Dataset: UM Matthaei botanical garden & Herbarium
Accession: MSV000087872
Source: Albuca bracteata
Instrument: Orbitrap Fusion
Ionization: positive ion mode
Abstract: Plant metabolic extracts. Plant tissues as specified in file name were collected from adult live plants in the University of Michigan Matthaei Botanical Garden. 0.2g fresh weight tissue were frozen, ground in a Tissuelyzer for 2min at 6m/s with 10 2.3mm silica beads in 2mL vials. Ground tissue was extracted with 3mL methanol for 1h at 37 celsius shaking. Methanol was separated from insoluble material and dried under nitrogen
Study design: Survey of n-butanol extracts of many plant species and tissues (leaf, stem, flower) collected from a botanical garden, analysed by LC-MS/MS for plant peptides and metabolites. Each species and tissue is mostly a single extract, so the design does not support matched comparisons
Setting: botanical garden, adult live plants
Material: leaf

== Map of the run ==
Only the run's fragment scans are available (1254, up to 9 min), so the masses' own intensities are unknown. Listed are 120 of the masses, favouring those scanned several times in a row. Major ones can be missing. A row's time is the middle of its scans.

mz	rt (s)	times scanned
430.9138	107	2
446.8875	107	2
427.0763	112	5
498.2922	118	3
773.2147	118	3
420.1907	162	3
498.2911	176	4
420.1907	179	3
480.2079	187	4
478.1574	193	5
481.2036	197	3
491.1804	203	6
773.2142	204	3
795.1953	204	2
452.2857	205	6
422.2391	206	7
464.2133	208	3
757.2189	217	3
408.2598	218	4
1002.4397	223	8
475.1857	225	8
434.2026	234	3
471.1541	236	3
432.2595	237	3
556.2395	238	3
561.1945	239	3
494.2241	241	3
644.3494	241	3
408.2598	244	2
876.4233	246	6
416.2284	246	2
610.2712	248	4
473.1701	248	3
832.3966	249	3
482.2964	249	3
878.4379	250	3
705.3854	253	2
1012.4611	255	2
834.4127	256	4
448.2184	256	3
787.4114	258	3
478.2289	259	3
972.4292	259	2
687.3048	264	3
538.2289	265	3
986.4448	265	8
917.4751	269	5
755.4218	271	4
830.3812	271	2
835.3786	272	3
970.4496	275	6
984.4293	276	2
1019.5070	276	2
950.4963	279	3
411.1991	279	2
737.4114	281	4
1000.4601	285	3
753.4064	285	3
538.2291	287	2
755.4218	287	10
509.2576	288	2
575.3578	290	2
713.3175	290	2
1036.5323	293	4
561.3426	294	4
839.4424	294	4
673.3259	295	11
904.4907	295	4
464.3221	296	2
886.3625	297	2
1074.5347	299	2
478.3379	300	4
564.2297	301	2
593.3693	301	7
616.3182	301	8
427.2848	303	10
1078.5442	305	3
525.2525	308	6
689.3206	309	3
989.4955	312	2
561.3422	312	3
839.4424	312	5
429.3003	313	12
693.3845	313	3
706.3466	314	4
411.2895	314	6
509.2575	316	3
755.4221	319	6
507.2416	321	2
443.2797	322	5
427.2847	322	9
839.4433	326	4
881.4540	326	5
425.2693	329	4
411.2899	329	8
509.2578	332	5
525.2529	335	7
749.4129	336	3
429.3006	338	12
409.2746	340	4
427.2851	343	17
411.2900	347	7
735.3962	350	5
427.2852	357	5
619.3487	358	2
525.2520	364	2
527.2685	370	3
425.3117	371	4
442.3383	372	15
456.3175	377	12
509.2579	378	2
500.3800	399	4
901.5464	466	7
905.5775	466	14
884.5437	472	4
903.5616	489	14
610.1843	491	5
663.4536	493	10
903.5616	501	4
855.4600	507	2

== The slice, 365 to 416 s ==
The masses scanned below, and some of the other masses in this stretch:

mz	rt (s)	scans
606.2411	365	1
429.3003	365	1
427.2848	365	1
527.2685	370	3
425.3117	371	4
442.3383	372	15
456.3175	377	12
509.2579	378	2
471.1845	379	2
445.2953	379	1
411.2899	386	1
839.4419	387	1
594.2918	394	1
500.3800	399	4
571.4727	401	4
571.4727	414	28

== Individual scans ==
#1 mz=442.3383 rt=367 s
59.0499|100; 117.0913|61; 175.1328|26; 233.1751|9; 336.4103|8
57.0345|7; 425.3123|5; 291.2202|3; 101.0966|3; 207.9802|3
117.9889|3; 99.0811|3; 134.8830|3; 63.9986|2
[M+NH4]+ of C21H44O8, probably PPG (7), CC(O)COC(C)COC(C)COC(C)COC(C)COC(C)COC(C)CO. Likely class: Organooxygen compounds.
Fragment ions:
  57.0345 C3H5O+
  59.0499 C3H7O+
  117.0913 C6H13O2+
  175.1328 C9H19O3+
  233.1751 C12H25O4+
  425.3123 C21H45O8+ (loss of NH3)
Possible structures for C21H44O8 [M+NH4]+ (probability):
  PPG (7), CC(O)COC(C)COC(C)COC(C)COC(C)COC(C)COC(C)CO, p=86%
  CC(O)COCC(C)OCC(C)OCC(C)OCC(C)OCC(C)OCC(C)O, p=3%
  not listed, p=11%

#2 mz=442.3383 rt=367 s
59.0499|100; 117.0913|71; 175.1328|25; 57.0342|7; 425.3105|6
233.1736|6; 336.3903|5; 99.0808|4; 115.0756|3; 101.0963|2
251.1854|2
[M+NH4]+ of C21H44O8, probably PPG (7), CC(O)COC(C)COC(C)COC(C)COC(C)COC(C)COC(C)CO. Likely class: Organooxygen compounds.
Fragment ions:
  57.0342 C3H5O+
  59.0499 C3H7O+
  99.0808 C6H11O+
  117.0913 C6H13O2+
  175.1328 C9H19O3+
  233.1736 C12H25O4+
  425.3105 C21H45O8+ (loss of NH3)
Possible structures for C21H44O8 [M+NH4]+ (probability):
  PPG (7), CC(O)COC(C)COC(C)COC(C)COC(C)COC(C)COC(C)CO, p=86%
  CC(O)COCC(C)OCC(C)OCC(C)OCC(C)OCC(C)OCC(C)O, p=3%
  not listed, p=11%

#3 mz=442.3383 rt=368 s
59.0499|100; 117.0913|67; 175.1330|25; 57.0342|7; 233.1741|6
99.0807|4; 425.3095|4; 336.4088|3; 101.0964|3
[M+NH4]+ of C21H44O8, probably PPG (7), CC(O)COC(C)COC(C)COC(C)COC(C)COC(C)COC(C)CO.
Fragment ions:
  57.0342 C3H5O+
  59.0499 C3H7O+
  117.0913 C6H13O2+
  175.1330 C9H19O3+
  233.1741 C12H25O4+
Possible structures for C21H44O8 [M+NH4]+ (probability):
  PPG (7), CC(O)COC(C)COC(C)COC(C)COC(C)COC(C)COC(C)CO, p=86%
  CC(O)COCC(C)OCC(C)OCC(C)OCC(C)OCC(C)OCC(C)O, p=3%
  not listed, p=11%

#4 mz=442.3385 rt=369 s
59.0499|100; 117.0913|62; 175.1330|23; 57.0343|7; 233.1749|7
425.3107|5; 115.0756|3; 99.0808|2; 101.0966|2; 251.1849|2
[M+NH4]+ of C21H44O8, probably PPG (7), CC(O)COC(C)COC(C)COC(C)COC(C)COC(C)COC(C)CO. Likely class: Organooxygen compounds.
Fragment ions:
  57.0343 C3H5O+
  59.0499 C3H7O+
  117.0913 C6H13O2+
  175.1330 C9H19O3+
  233.1749 C12H25O4+
  425.3107 C21H45O8+ (loss of NH3)
Possible structures for C21H44O8 [M+NH4]+ (probability):
  PPG (7), CC(O)COC(C)COC(C)COC(C)COC(C)COC(C)COC(C)CO, p=86%
  CC(O)COCC(C)OCC(C)OCC(C)OCC(C)OCC(C)OCC(C)O, p=3%
  not listed, p=11%

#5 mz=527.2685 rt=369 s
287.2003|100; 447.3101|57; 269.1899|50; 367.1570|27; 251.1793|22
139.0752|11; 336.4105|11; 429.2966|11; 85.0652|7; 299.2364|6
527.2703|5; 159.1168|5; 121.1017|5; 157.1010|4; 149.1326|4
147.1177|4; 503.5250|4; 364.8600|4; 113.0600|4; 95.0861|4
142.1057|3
Mass differences fit SO3 to 447.3101. Small ions: 85.0652 C5H9O+. Candidate ion formulas, none certain: C27H45O6P2+ 0.27.

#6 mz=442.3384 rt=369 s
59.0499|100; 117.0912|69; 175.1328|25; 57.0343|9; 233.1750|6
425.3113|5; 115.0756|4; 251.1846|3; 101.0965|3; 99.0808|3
[M+NH4]+ of C21H44O8, probably PPG (7), CC(O)COC(C)COC(C)COC(C)COC(C)COC(C)COC(C)CO. Likely class: Organooxygen compounds.
Fragment ions:
  57.0343 C3H5O+
  59.0499 C3H7O+
  117.0912 C6H13O2+
  175.1328 C9H19O3+
  233.1750 C12H25O4+
  425.3113 C21H45O8+ (loss of NH3)
Possible structures for C21H44O8 [M+NH4]+ (probability):
  PPG (7), CC(O)COC(C)COC(C)COC(C)COC(C)COC(C)COC(C)CO, p=86%
  CC(O)COCC(C)OCC(C)OCC(C)OCC(C)OCC(C)OCC(C)O, p=3%
  not listed, p=11%

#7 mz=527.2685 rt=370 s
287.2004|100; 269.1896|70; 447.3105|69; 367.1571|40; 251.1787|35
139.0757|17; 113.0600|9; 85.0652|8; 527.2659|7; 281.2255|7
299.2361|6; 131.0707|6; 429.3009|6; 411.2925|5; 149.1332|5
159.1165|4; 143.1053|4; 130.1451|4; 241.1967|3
Mass differences fit SO3 to 447.3105. Small ions: 131.0707 C6H11O3+, 113.0600 C6H9O2+, 85.0652 C5H9O+. Candidate ion formulas, none certain: C27H45O6P2+ 0.47.

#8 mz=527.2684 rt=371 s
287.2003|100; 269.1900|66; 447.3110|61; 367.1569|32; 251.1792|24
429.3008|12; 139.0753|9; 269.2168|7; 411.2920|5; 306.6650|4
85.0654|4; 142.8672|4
Mass differences fit SO3 to 447.3110. Candidate ion formulas, none certain: C27H45O6P2+ 0.41.

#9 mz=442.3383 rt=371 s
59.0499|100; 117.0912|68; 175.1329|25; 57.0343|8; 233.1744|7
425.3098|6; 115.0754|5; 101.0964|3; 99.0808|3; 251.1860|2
[M+NH4]+ of C21H44O8, probably PPG (7), CC(O)COC(C)COC(C)COC(C)COC(C)COC(C)COC(C)CO. Likely class: Organooxygen compounds.
Fragment ions:
  57.0343 C3H5O+
  59.0499 C3H7O+
  115.0754 C6H11O2+
  117.0912 C6H13O2+
  175.1329 C9H19O3+
  233.1744 C12H25O4+
  425.3098 C21H45O8+ (loss of NH3)
Possible structures for C21H44O8 [M+NH4]+ (probability):
  PPG (7), CC(O)COC(C)COC(C)COC(C)COC(C)COC(C)COC(C)CO, p=86%
  CC(O)COCC(C)OCC(C)OCC(C)OCC(C)OCC(C)OCC(C)O, p=3%
  not listed, p=11%

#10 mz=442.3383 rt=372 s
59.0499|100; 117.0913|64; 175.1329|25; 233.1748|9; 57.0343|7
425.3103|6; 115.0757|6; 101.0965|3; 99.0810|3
[M+NH4]+ of C21H44O8, probably PPG (7), CC(O)COC(C)COC(C)COC(C)COC(C)COC(C)COC(C)CO. Likely class: Organooxygen compounds.
Fragment ions:
  57.0343 C3H5O+
  59.0499 C3H7O+
  115.0757 C6H11O2+
  117.0913 C6H13O2+
  175.1329 C9H19O3+
  233.1748 C12H25O4+
  425.3103 C21H45O8+ (loss of NH3)
Possible structures for C21H44O8 [M+NH4]+ (probability):
  PPG (7), CC(O)COC(C)COC(C)COC(C)COC(C)COC(C)COC(C)CO, p=86%
  CC(O)COCC(C)OCC(C)OCC(C)OCC(C)OCC(C)OCC(C)O, p=3%
  not listed, p=11%

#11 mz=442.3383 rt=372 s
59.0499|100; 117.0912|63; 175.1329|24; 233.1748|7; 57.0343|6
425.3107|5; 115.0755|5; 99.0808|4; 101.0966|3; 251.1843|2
[M+NH4]+ of C21H44O8, probably PPG (7), CC(O)COC(C)COC(C)COC(C)COC(C)COC(C)COC(C)CO.
Fragment ions:
  57.0343 C3H5O+
  59.0499 C3H7O+
  115.0755 C6H11O2+
  117.0912 C6H13O2+
  175.1329 C9H19O3+
  233.1748 C12H25O4+
  425.3107 C21H45O8+ (loss of NH3)
Possible structures for C21H44O8 [M+NH4]+ (probability):
  PPG (7), CC(O)COC(C)COC(C)COC(C)COC(C)COC(C)COC(C)CO, p=86%
  CC(O)COCC(C)OCC(C)OCC(C)OCC(C)OCC(C)OCC(C)O, p=3%
  not listed, p=11%

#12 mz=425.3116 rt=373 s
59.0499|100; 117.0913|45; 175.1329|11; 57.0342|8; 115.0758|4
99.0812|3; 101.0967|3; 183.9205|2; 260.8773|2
Appears at about the same time as scan 1, and the two masses fit one molecule, C21H44O8, as [M+NH4]+ there and [M+H]+ here. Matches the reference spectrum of PPG (7). Formula C21H44O8, ion [M+H]+, structure CC(O)COC(C)COC(C)COC(C)COC(C)COC(C)COC(C)CO. (Organooxygen compounds).
Fragment ions:
  57.0342 C3H5O+
  59.0499 C3H7O+
  99.0812 C6H11O+
  115.0758 C6H11O2+
  117.0913 C6H13O2+
  175.1329 C9H19O3+

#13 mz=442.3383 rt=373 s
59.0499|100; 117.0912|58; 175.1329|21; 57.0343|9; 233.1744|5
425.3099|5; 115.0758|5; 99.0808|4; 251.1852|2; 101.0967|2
[M+NH4]+ of C21H44O8, probably PPG (7), CC(O)COC(C)COC(C)COC(C)COC(C)COC(C)COC(C)CO. Likely class: Organooxygen compounds.
Fragment ions:
  57.0343 C3H5O+
  59.0499 C3H7O+
  99.0808 C6H11O+
  115.0758 C6H11O2+
  117.0912 C6H13O2+
  175.1329 C9H19O3+
  233.1744 C12H25O4+
  425.3099 C21H45O8+ (loss of NH3)
Possible structures for C21H44O8 [M+NH4]+ (probability):
  PPG (7), CC(O)COC(C)COC(C)COC(C)COC(C)COC(C)COC(C)CO, p=86%
  CC(O)COCC(C)OCC(C)OCC(C)OCC(C)OCC(C)OCC(C)O, p=3%
  not listed, p=11%

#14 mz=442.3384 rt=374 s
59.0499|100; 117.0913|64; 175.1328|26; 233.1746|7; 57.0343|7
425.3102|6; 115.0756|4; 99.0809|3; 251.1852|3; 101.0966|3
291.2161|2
[M+NH4]+ of C21H44O8, probably PPG (7), CC(O)COC(C)COC(C)COC(C)COC(C)COC(C)COC(C)CO. Likely class: Organooxygen compounds.
Fragment ions:
  57.0343 C3H5O+
  59.0499 C3H7O+
  115.0756 C6H11O2+
  117.0913 C6H13O2+
  175.1328 C9H19O3+
  233.1746 C12H25O4+
  425.3102 C21H45O8+ (loss of NH3)
Possible structures for C21H44O8 [M+NH4]+ (probability):
  PPG (7), CC(O)COC(C)COC(C)COC(C)COC(C)COC(C)COC(C)CO, p=86%
  CC(O)COCC(C)OCC(C)OCC(C)OCC(C)OCC(C)OCC(C)O, p=3%
  not listed, p=11%

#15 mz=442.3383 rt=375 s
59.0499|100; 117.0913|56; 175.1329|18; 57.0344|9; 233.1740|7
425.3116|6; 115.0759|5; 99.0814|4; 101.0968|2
[M+NH4]+ of C21H44O8, probably PPG (7), CC(O)COC(C)COC(C)COC(C)COC(C)COC(C)COC(C)CO. Likely class: Organooxygen compounds.
Fragment ions:
  57.0344 C3H5O+
  59.0499 C3H7O+
  99.0814 C6H11O+
  115.0759 C6H11O2+
  117.0913 C6H13O2+
  175.1329 C9H19O3+
  233.1740 C12H25O4+
  425.3116 C21H45O8+ (loss of NH3)
Possible structures for C21H44O8 [M+NH4]+ (probability):
  PPG (7), CC(O)COC(C)COC(C)COC(C)COC(C)COC(C)COC(C)CO, p=86%
  CC(O)COCC(C)OCC(C)OCC(C)OCC(C)OCC(C)OCC(C)O, p=3%
  not listed, p=11%

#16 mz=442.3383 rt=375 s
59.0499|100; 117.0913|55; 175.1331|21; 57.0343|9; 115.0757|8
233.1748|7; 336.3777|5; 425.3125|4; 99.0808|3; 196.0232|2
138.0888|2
[M+NH4]+ of C21H44O8, probably PPG (7), CC(O)COC(C)COC(C)COC(C)COC(C)COC(C)COC(C)CO. Likely class: Organooxygen compounds.
Fragment ions:
  57.0343 C3H5O+
  59.0499 C3H7O+
  115.0757 C6H11O2+
  117.0913 C6H13O2+
  175.1331 C9H19O3+
  233.1748 C12H25O4+
  425.3125 C21H45O8+ (loss of NH3)
Possible structures for C21H44O8 [M+NH4]+ (probability):
  PPG (7), CC(O)COC(C)COC(C)COC(C)COC(C)COC(C)COC(C)CO, p=86%
  CC(O)COCC(C)OCC(C)OCC(C)OCC(C)OCC(C)OCC(C)O, p=3%
  not listed, p=11%

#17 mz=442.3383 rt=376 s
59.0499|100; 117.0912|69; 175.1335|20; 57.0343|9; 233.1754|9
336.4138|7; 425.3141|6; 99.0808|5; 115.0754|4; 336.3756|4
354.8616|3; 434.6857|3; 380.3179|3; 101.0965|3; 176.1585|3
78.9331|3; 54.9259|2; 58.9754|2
[M+NH4]+ of C21H44O8, probably PPG (7), CC(O)COC(C)COC(C)COC(C)COC(C)COC(C)COC(C)CO.
Fragment ions:
  57.0343 C3H5O+
  59.0499 C3H7O+
  99.0808 C6H11O+
  115.0754 C6H11O2+
  117.0912 C6H13O2+
  175.1335 C9H19O3+
  233.1754 C12H25O4+
Possible structures for C21H44O8 [M+NH4]+ (probability):
  PPG (7), CC(O)COC(C)COC(C)COC(C)COC(C)COC(C)COC(C)CO, p=85%
  CC(O)COCC(C)OCC(C)OCC(C)OCC(C)OCC(C)OCC(C)O, p=3%
  not listed, p=12%

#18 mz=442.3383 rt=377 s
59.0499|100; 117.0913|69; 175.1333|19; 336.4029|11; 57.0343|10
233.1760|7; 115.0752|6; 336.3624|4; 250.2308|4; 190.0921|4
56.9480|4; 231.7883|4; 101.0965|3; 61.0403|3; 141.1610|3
[M+NH4]+ of C21H44O8, probably PPG (7), CC(O)COC(C)COC(C)COC(C)COC(C)COC(C)COC(C)CO.
Fragment ions:
  57.0343 C3H5O+
  59.0499 C3H7O+
  115.0752 C6H11O2+
  117.0913 C6H13O2+
  175.1333 C9H19O3+
  233.1760 C12H25O4+
Possible structures for C21H44O8 [M+NH4]+ (probability):
  PPG (7), CC(O)COC(C)COC(C)COC(C)COC(C)COC(C)COC(C)CO, p=85%
  CC(O)COCC(C)OCC(C)OCC(C)OCC(C)OCC(C)OCC(C)O, p=3%
  not listed, p=12%

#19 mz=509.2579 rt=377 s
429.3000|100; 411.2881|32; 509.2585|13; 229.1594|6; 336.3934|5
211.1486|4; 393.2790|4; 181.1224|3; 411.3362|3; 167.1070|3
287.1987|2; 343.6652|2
C27H41O7S+; most likely C27H40O7S as [M+H]+. No structure assigned.
Fragment ions:
  211.1486 C16H19+
  229.1594 C16H21O+
  411.2881 C27H39O3+ (loss of H2O4S)
  429.3000 C27H41O4+ (loss of SO3)
  509.2585 C27H41O7S+ precursor
Possible structures for C27H40O7S [M+H]+ (probability):
  C=C1CCC2(OC1)OC1CC3C4CC=C5CC(O)CC(OS(=O)(=O)O)C5(C)C4CCC3(C)C1C2C (in silico), p=9%
  C=C1CCC2(OC1)OC1CC3C4CC=C5CC(OS(=O)(=O)O)CC(O)C5(C)C4CCC3(C)C1C2C (in silico), p=4%
  not listed, p=87%

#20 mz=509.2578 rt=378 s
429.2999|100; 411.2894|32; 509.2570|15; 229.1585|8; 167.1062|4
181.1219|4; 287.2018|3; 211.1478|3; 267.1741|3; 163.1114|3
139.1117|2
C27H41O7S+; most likely C27H40O7S as [M+H]+. No structure assigned.
Fragment ions:
  167.1062 C10H15O2+
  229.1585 C16H21O+
  411.2894 C27H39O3+ (loss of H2O4S)
  429.2999 C27H41O4+ (loss of SO3)
  509.2570 C27H41O7S+ precursor
Possible structures for C27H40O7S [M+H]+ (probability):
  C=C1CCC2(OC1)OC1CC3C4CC=C5CC(O)CC(OS(=O)(=O)O)C5(C)C4CCC3(C)C1C2C (in silico), p=9%
  C=C1CCC2(OC1)OC1CC3C4CC=C5CC(OS(=O)(=O)O)CC(O)C5(C)C4CCC3(C)C1C2C (in silico), p=4%
  not listed, p=87%

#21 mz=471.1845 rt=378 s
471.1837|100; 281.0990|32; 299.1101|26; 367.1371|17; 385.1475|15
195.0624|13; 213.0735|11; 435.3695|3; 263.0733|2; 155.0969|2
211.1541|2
[M+Na]+ of C20H32O11, probably CC(O)CC(=O)OC(C)CC(=O)OC(C)CC(=O)OC(C)CC(=O)OC(C)CC(=O)O. Likely class: Carboxylic acids and derivatives.
Fragment ions:
  195.0624 C8H12NaO4+
  213.0735 C8H14NaO5+
  263.0733 C8H16NaO8+
  281.0990 C12H18NaO6+
  299.1101 C12H20NaO7+
  471.1837 C20H32NaO11+ precursor
Possible structures for C20H32O11 [M+Na]+ (probability):
  CC(O)CC(=O)OC(C)CC(=O)OC(C)CC(=O)OC(C)CC(=O)OC(C)CC(=O)O, p=78%
  not listed, p=22%

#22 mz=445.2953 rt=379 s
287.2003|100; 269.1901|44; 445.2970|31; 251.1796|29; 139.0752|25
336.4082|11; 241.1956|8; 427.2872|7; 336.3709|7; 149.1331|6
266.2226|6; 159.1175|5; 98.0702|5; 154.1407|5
C27H41O5+; most likely C27H40O5 as [M+H]+. No structure assigned.
Fragment ions:
  139.0752 C8H11O2+
  149.1331 C11H17+
  159.1175 C12H15+
  241.1956 C18H25+
  251.1796 C19H23+
  269.1901 C19H25O+
  287.2003 C19H27O2+
  445.2970 C27H41O5+ precursor
Possible structures for C27H40O5 [M+H]+ (probability):
  C=C1COC2(OC3CC4C5CC=C6CC(O)CC(O)C6(C)C5CCC4(C)C3C2C)C(O)C1, p=14%
  not listed, p=86%

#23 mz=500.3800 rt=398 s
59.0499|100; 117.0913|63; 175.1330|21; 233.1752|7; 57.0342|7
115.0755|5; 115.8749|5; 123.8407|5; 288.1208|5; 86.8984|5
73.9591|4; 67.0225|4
[M+NH4]+ of C24H50O9, probably PPG (8), CC(O)COC(C)COC(C)COC(C)COC(C)COC(C)COC(C)COC(C)CO. Likely class: Organooxygen compounds.
Fragment ions:
  57.0342 C3H5O+
  59.0499 C3H7O+
  115.0755 C6H11O2+
  117.0913 C6H13O2+
  175.1330 C9H19O3+
  233.1752 C12H25O4+
Possible structures for C24H50O9 [M+NH4]+ (probability):
  PPG (8), CC(O)COC(C)COC(C)COC(C)COC(C)COC(C)COC(C)COC(C)CO, p=72%
  CC(O)COC(C)COC(C)COC(C)COCC(C)OCC(C)OCC(C)OCC(C)O, p=6%
  not listed, p=22%

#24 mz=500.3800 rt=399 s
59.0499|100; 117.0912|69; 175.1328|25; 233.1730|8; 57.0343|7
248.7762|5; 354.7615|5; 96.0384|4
[M+NH4]+ of C24H50O9, probably PPG (8), CC(O)COC(C)COC(C)COC(C)COC(C)COC(C)COC(C)COC(C)CO. Likely class: Organooxygen compounds.
Fragment ions:
  57.0343 C3H5O+
  59.0499 C3H7O+
  117.0912 C6H13O2+
  175.1328 C9H19O3+
Possible structures for C24H50O9 [M+NH4]+ (probability):
  PPG (8), CC(O)COC(C)COC(C)COC(C)COC(C)COC(C)COC(C)COC(C)CO, p=72%
  CC(O)COC(C)COC(C)COC(C)COCC(C)OCC(C)OCC(C)OCC(C)O, p=6%
  not listed, p=22%

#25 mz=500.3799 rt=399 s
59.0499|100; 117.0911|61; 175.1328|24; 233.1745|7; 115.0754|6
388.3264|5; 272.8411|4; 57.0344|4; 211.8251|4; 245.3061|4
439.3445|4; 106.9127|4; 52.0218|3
[M+NH4]+ of C24H50O9, probably PPG (8), CC(O)COC(C)COC(C)COC(C)COC(C)COC(C)COC(C)COC(C)CO.
Fragment ions:
  57.0344 C3H5O+
  59.0499 C3H7O+
  115.0754 C6H11O2+
  117.0911 C6H13O2+
  175.1328 C9H19O3+
  233.1745 C12H25O4+
Possible structures for C24H50O9 [M+NH4]+ (probability):
  PPG (8), CC(O)COC(C)COC(C)COC(C)COC(C)COC(C)COC(C)COC(C)CO, p=72%
  CC(O)COC(C)COC(C)COC(C)COCC(C)OCC(C)OCC(C)OCC(C)O, p=6%
  not listed, p=22%

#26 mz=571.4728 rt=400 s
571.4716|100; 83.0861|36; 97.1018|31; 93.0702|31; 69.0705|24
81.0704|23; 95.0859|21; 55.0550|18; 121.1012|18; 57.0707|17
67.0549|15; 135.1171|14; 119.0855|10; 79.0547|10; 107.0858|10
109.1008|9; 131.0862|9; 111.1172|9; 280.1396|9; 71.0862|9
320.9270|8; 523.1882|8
Best ion formula, uncertain: C37H63O4+.
Fragment ions:
  55.0550 C4H7+
  57.0707 C4H9+
  67.0549 C5H7+
  69.0705 C5H9+
  71.0862 C5H11+
  79.0547 C6H7+
  81.0704 C6H9+
  83.0861 C6H11+
  93.0702 C7H9+
  95.0859 C7H11+
  97.1018 C7H13+
  107.0858 C8H11+
  109.1008 C8H13+
  111.1172 C8H15+
  119.0855 C9H11+
  121.1012 C9H13+
  131.0862 C10H11+
  135.1171 C10H15+
  571.4716 C37H63O4+ precursor

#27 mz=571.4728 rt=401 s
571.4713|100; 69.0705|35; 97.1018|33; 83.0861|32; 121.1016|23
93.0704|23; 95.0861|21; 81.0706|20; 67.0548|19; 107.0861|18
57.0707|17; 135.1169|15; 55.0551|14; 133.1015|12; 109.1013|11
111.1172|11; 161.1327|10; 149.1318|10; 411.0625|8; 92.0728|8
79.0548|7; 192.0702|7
Best ion formula, uncertain: C37H63O4+.
Fragment ions:
  55.0551 C4H7+
  57.0707 C4H9+
  67.0548 C5H7+
  69.0705 C5H9+
  79.0548 C6H7+
  81.0706 C6H9+
  83.0861 C6H11+
  93.0704 C7H9+
  95.0861 C7H11+
  97.1018 C7H13+
  107.0861 C8H11+
  109.1013 C8H13+
  111.1172 C8H15+
  121.1016 C9H13+
  133.1015 C10H13+
  135.1169 C10H15+
  149.1318 C11H17+
  161.1327 C12H17+
  571.4713 C37H63O4+ precursor

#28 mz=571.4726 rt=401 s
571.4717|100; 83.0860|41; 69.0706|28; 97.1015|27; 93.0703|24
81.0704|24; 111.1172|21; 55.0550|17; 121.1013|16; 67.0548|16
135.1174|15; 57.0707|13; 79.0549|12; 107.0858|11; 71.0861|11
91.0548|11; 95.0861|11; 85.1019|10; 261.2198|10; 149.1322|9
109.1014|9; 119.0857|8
Best ion formula, uncertain: C37H63O4+.
Fragment ions:
  55.0550 C4H7+
  57.0707 C4H9+
  67.0548 C5H7+
  69.0706 C5H9+
  71.0861 C5H11+
  79.0549 C6H7+
  81.0704 C6H9+
  83.0860 C6H11+
  85.1019 C6H13+
  91.0548 C7H7+
  93.0703 C7H9+
  95.0861 C7H11+
  97.1015 C7H13+
  107.0858 C8H11+
  109.1014 C8H13+
  111.1172 C8H15+
  119.0857 C9H11+
  121.1013 C9H13+
  135.1174 C10H15+
  149.1322 C11H17+
  571.4717 C37H63O4+ precursor

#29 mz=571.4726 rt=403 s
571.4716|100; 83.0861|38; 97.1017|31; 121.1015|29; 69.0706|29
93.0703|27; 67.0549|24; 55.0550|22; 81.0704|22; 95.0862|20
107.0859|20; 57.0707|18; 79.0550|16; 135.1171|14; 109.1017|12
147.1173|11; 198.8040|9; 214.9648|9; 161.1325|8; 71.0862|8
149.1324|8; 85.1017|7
Best ion formula, uncertain: C37H63O4+.
Fragment ions:
  55.0550 C4H7+
  57.0707 C4H9+
  67.0549 C5H7+
  69.0706 C5H9+
  71.0862 C5H11+
  79.0550 C6H7+
  81.0704 C6H9+
  83.0861 C6H11+
  85.1017 C6H13+
  93.0703 C7H9+
  95.0862 C7H11+
  97.1017 C7H13+
  107.0859 C8H11+
  109.1017 C8H13+
  121.1015 C9H13+
  135.1171 C10H15+
  147.1173 C11H15+
  149.1324 C11H17+
  161.1325 C12H17+
  571.4716 C37H63O4+ precursor

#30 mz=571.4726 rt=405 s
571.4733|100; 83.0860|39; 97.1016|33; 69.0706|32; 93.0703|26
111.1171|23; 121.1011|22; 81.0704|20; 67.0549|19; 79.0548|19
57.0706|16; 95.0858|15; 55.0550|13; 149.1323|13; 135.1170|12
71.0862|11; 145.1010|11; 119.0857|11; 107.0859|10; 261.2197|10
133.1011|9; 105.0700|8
Best ion formula, uncertain: C37H63O4+.
Fragment ions:
  55.0550 C4H7+
  57.0706 C4H9+
  67.0549 C5H7+
  69.0706 C5H9+
  71.0862 C5H11+
  79.0548 C6H7+
  81.0704 C6H9+
  83.0860 C6H11+
  93.0703 C7H9+
  95.0858 C7H11+
  97.1016 C7H13+
  105.0700 C8H9+
  107.0859 C8H11+
  111.1171 C8H15+
  119.0857 C9H11+
  121.1011 C9H13+
  133.1011 C10H13+
  135.1170 C10H15+
  145.1010 C11H13+
  149.1323 C11H17+
  571.4733 C37H63O4+ precursor

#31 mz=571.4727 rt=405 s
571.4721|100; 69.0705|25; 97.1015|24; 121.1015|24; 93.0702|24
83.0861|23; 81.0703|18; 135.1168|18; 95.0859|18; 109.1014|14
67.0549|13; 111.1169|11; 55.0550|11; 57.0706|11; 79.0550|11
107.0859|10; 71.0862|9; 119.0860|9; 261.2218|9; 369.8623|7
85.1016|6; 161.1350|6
Best ion formula, uncertain: C37H63O4+.
Fragment ions:
  55.0550 C4H7+
  57.0706 C4H9+
  67.0549 C5H7+
  69.0705 C5H9+
  71.0862 C5H11+
  79.0550 C6H7+
  81.0703 C6H9+
  83.0861 C6H11+
  85.1016 C6H13+
  93.0702 C7H9+
  95.0859 C7H11+
  97.1015 C7H13+
  107.0859 C8H11+
  109.1014 C8H13+
  111.1169 C8H15+
  119.0860 C9H11+
  121.1015 C9H13+
  135.1168 C10H15+
  261.2218 C18H29O+
  571.4721 C37H63O4+ precursor

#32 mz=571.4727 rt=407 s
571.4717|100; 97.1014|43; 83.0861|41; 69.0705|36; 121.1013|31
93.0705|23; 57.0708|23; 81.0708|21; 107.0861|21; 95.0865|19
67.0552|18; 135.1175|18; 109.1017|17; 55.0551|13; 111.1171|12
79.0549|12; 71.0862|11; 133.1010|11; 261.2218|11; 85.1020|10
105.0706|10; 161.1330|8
Best ion formula, uncertain: C37H63O4+.
Fragment ions:
  55.0551 C4H7+
  57.0708 C4H9+
  67.0552 C5H7+
  69.0705 C5H9+
  71.0862 C5H11+
  79.0549 C6H7+
  81.0708 C6H9+
  83.0861 C6H11+
  85.1020 C6H13+
  93.0705 C7H9+
  95.0865 C7H11+
  97.1014 C7H13+
  105.0706 C8H9+
  107.0861 C8H11+
  109.1017 C8H13+
  111.1171 C8H15+
  121.1013 C9H13+
  133.1010 C10H13+
  135.1175 C10H15+
  161.1330 C12H17+
  261.2218 C18H29O+
  571.4717 C37H63O4+ precursor

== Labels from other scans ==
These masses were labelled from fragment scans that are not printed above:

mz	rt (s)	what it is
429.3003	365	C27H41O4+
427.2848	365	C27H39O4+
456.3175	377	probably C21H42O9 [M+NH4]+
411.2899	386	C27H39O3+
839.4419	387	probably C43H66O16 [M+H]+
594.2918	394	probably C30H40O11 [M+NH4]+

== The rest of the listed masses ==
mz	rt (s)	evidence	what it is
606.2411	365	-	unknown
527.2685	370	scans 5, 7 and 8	unknown
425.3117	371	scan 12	putatively PPG (7), C21H44O8 [M+H]+, usually a lab contaminant
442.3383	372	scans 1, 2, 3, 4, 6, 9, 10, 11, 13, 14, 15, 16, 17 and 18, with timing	probably [M+NH4]+ of the molecule that gives 425.3117 (putatively PPG (7)), usually a lab contaminant
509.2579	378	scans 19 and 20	probably C27H40O7S [M+H]+
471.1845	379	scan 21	likely CC(O)CC(=O)OC(C)CC(=O)OC(C)CC(=O)OC(C)CC(=O)OC(C)CC(=O)O, C20H32O11 [M+Na]+
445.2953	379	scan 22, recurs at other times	probably C27H40O5 [M+H]+ (perhaps background, or a peak's tail)
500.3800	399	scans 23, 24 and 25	likely PPG (8), C24H50O9 [M+NH4]+, usually a lab contaminant
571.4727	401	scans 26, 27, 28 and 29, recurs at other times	tentatively C37H63O4+ (perhaps background, or a peak's tail)
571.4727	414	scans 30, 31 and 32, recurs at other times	tentatively C37H63O4+ (perhaps background, or a peak's tail)

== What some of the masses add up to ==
- At 371 s, 2 masses probably come from one molecule, putatively PPG (7) (C21H44O8), usually a lab contaminant: 425.3117 [M+H]+ and 442.3383 [M+NH4]+.